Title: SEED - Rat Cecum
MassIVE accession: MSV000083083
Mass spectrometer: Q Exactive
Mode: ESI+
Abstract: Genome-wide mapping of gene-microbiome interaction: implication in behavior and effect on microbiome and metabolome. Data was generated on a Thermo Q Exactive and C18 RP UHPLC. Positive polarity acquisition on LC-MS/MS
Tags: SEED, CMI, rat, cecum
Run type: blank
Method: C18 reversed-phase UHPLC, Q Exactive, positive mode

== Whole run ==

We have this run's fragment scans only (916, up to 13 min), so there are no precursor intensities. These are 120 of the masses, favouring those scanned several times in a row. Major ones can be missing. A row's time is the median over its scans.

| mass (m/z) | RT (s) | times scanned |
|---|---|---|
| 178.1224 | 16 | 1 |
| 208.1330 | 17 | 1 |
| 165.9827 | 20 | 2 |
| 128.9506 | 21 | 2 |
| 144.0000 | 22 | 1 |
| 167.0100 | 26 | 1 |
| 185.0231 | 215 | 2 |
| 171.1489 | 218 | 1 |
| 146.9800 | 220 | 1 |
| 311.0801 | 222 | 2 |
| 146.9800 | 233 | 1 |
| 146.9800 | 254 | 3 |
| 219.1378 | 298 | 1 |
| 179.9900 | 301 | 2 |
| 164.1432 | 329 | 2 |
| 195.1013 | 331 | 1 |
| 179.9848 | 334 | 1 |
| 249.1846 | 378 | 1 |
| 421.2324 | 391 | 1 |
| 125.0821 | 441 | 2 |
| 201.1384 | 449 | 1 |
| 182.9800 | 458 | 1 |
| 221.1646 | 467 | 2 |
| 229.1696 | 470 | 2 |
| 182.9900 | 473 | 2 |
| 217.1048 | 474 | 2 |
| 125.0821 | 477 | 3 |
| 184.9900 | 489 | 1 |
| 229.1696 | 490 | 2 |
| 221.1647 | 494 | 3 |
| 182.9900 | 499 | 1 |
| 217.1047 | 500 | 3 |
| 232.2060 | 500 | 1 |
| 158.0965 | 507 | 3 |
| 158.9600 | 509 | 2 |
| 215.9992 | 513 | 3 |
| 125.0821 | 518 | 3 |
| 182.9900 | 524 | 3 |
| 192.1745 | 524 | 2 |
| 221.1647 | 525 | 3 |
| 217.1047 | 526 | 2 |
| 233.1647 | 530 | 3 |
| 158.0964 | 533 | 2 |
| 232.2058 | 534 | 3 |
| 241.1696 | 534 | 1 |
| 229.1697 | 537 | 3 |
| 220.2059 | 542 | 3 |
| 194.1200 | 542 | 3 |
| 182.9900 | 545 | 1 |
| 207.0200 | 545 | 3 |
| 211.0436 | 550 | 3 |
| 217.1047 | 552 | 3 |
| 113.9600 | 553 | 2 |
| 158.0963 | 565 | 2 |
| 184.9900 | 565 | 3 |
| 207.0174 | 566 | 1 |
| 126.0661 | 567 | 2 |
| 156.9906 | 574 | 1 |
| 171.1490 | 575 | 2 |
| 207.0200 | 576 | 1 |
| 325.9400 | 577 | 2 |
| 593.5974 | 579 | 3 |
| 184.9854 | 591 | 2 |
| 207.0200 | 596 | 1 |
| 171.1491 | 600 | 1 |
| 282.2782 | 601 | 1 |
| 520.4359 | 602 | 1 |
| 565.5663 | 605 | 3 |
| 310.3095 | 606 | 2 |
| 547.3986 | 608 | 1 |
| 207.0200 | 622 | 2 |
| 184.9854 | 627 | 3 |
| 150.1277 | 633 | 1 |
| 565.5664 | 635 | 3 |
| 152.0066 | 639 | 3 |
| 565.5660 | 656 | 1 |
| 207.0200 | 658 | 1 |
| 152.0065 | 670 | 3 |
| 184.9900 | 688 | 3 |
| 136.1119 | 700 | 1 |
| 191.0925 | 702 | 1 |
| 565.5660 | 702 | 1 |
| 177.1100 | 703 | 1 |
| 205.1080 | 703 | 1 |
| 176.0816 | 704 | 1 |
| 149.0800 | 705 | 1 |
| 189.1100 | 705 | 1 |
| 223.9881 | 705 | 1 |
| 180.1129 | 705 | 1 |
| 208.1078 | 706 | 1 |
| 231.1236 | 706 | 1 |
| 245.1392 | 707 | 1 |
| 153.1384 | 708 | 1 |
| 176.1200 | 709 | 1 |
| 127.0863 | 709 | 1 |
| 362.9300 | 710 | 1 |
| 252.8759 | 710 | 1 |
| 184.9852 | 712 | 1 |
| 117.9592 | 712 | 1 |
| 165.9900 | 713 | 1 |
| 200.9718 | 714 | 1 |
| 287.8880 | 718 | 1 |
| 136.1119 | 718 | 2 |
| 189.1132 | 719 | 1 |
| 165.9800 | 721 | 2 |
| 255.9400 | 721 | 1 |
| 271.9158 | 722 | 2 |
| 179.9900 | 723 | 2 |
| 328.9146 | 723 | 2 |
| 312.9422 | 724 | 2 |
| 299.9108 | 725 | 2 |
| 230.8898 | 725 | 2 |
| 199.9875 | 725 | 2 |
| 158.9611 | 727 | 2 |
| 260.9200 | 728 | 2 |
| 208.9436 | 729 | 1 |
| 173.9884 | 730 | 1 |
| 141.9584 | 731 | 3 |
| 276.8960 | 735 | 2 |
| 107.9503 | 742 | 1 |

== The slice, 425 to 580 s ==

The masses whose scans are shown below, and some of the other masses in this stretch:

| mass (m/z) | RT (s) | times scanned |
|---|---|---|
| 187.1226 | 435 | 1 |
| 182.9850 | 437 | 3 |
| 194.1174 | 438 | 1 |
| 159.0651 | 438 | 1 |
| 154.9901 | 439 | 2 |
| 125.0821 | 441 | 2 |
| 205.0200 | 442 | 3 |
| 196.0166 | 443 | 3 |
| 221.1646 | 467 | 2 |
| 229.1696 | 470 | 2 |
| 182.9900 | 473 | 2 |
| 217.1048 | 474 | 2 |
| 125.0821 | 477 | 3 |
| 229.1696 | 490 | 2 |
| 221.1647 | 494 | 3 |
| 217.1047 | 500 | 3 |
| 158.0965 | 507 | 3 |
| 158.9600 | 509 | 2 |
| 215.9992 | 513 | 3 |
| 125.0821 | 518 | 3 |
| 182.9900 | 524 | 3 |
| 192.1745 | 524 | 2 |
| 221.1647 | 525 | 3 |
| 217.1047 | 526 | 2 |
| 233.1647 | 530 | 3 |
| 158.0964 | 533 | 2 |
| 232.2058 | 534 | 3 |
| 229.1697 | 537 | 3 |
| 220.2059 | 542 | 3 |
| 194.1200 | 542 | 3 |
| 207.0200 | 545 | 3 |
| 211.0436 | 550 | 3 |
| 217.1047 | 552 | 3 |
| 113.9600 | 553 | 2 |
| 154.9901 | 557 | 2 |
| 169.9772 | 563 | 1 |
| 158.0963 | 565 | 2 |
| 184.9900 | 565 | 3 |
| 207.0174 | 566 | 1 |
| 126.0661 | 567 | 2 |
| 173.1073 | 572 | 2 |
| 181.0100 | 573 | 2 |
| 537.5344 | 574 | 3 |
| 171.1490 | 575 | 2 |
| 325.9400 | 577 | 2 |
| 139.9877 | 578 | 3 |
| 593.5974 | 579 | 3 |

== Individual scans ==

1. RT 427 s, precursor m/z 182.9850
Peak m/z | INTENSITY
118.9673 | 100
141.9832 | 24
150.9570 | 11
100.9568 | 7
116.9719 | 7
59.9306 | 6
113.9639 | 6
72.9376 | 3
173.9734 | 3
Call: Reads as inorganic or metal-containing ion. Estimated probability 0.80.

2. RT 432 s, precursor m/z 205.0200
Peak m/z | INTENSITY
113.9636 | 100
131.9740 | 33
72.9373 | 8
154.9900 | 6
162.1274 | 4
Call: Reads as inorganic or metal-containing ion. Estimated probability 0.80.

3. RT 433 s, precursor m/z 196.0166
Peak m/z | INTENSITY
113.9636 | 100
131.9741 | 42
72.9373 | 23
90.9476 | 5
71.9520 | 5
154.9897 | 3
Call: Reads as inorganic or metal-containing ion. Estimated probability 0.80.

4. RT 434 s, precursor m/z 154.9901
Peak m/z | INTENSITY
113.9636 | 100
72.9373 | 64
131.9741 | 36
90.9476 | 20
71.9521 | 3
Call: Reads as inorganic or metal-containing ion. Estimated probability 0.80.

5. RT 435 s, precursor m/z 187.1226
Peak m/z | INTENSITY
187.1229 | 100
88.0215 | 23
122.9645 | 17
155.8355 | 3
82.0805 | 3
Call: Best ion formula, uncertain: C12H15N2+. This scan alone may not settle the call.

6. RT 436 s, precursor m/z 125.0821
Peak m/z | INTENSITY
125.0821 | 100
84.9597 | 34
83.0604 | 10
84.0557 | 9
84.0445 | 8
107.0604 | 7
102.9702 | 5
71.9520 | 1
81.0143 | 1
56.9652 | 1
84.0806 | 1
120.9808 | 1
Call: Likely formula C5H8N4 ([M+H]+, ion C5H9N4+).

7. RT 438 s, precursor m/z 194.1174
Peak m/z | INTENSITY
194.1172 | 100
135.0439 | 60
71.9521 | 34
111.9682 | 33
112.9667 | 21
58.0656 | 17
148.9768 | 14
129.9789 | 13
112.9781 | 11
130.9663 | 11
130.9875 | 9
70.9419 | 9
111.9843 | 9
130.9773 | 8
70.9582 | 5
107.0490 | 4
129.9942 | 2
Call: Likely formula C11H16NO2 ([M]+, ion C11H16NO2+).

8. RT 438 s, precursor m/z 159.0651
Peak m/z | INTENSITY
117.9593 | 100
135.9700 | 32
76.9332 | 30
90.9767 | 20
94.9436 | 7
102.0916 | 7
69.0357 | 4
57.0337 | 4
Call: Reads as inorganic or metal-containing ion. Estimated probability 0.80.

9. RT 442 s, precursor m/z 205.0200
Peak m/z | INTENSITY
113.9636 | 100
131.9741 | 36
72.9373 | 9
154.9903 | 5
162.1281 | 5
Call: Reads as inorganic or metal-containing ion. Estimated probability 0.80.

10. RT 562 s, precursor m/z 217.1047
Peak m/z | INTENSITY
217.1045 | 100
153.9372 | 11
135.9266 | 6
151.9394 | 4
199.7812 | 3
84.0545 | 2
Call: Reads as inorganic or metal-containing ion. This scan alone may not settle the call. Estimated probability 0.78.

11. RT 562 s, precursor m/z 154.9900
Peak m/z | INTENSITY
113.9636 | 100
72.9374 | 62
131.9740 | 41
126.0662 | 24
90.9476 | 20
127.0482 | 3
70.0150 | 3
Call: Reads as inorganic or metal-containing ion. Estimated probability 0.80.

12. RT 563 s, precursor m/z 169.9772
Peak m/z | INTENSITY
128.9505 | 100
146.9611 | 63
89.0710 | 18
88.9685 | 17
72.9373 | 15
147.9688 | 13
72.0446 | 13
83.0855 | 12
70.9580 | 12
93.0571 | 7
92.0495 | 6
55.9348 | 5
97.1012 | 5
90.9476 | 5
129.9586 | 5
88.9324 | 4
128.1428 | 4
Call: Reads as inorganic or metal-containing ion. Estimated probability 0.80.

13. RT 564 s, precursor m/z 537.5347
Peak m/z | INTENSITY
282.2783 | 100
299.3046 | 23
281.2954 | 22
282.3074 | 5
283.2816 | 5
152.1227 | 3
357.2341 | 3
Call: [M+H]+ of C34H68N2O2; a weak lead is N-[2-(hexadecanoylamino)ethyl]hexadecanamide, CCCCCCCCCCCCCCCC(=O)NCCNC(=O)CCCCCCCCCCCCCCC or something close to it. Estimated probability 0.68. Class: Fatty Acyls.
Annotated peaks: 281.2954 C18H37N2+ | 282.2783 C18H36NO+ | 299.3046 C18H39N2O+

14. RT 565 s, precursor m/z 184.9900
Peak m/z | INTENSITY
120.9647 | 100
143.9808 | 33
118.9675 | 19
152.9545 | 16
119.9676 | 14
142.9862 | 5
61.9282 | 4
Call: Reads as inorganic or metal-containing ion. Estimated probability 0.80.

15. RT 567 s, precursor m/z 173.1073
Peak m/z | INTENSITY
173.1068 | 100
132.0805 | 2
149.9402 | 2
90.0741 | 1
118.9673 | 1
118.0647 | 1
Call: Best ion formula, uncertain: C11H13N2+.

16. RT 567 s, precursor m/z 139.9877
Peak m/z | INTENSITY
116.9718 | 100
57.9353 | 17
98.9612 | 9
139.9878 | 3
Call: Reads as inorganic or metal-containing ion. Estimated probability 0.80.

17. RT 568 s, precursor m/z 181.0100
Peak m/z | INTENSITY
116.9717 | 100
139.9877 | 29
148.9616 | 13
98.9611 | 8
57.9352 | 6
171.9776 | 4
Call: Reads as inorganic or metal-containing ion. Estimated probability 0.80.

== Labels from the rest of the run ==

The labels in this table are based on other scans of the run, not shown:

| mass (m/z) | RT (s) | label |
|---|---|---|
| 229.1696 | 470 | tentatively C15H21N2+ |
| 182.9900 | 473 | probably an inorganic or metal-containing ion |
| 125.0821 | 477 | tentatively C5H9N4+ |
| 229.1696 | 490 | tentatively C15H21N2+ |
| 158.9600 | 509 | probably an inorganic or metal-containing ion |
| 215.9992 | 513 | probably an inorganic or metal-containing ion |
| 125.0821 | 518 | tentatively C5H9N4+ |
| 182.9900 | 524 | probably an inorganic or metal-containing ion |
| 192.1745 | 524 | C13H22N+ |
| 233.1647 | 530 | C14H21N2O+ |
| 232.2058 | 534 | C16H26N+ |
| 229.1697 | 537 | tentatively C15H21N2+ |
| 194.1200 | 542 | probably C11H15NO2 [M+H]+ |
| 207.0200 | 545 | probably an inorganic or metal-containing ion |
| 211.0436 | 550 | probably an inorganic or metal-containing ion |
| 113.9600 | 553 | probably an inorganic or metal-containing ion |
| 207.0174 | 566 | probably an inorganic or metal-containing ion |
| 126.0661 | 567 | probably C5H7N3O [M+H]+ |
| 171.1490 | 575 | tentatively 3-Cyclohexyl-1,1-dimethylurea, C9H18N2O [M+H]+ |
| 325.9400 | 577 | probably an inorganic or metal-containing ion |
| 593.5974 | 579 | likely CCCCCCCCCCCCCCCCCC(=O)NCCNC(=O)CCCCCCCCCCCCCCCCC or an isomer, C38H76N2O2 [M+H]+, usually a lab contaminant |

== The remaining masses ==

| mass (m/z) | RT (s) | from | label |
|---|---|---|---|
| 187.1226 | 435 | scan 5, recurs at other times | tentatively C12H15N2+ (perhaps background, or a peak's tail) |
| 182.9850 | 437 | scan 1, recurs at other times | probably an inorganic or metal-containing ion (perhaps background, or a peak's tail) |
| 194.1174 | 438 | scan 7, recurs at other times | probably C11H16NO2 [M]+ (perhaps background, or a peak's tail) |
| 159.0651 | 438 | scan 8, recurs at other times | probably an inorganic or metal-containing ion (perhaps background, or a peak's tail) |
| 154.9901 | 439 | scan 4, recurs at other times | probably an inorganic or metal-containing ion (perhaps background, or a peak's tail) |
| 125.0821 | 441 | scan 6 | probably C5H8N4 [M+H]+ |
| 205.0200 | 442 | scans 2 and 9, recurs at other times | probably an inorganic or metal-containing ion (perhaps background, or a peak's tail) |
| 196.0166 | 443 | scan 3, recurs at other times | probably an inorganic or metal-containing ion (perhaps background, or a peak's tail) |
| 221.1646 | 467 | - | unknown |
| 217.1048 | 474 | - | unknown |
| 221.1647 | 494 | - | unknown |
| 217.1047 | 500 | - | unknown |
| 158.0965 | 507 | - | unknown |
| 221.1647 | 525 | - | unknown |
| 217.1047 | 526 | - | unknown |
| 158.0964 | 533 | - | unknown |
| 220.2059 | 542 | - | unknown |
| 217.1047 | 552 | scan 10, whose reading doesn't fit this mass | unknown |
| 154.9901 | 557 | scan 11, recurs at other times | probably an inorganic or metal-containing ion (perhaps background, or a peak's tail) |
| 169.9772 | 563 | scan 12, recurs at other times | probably an inorganic or metal-containing ion (perhaps background, or a peak's tail) |
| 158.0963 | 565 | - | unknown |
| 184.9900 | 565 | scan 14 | probably an inorganic or metal-containing ion |
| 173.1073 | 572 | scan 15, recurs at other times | tentatively C11H13N2+ (perhaps background, or a peak's tail) |
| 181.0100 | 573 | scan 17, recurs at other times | probably an inorganic or metal-containing ion (perhaps background, or a peak's tail) |
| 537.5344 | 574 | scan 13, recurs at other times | tentatively N-[2-(hexadecanoylamino)ethyl]hexadecanamide or an isomer, C34H68N2O2 [M+H]+, usually a lab contaminant (perhaps background, or a peak's tail) |
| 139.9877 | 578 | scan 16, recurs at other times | probably an inorganic or metal-containing ion (perhaps background, or a peak's tail) |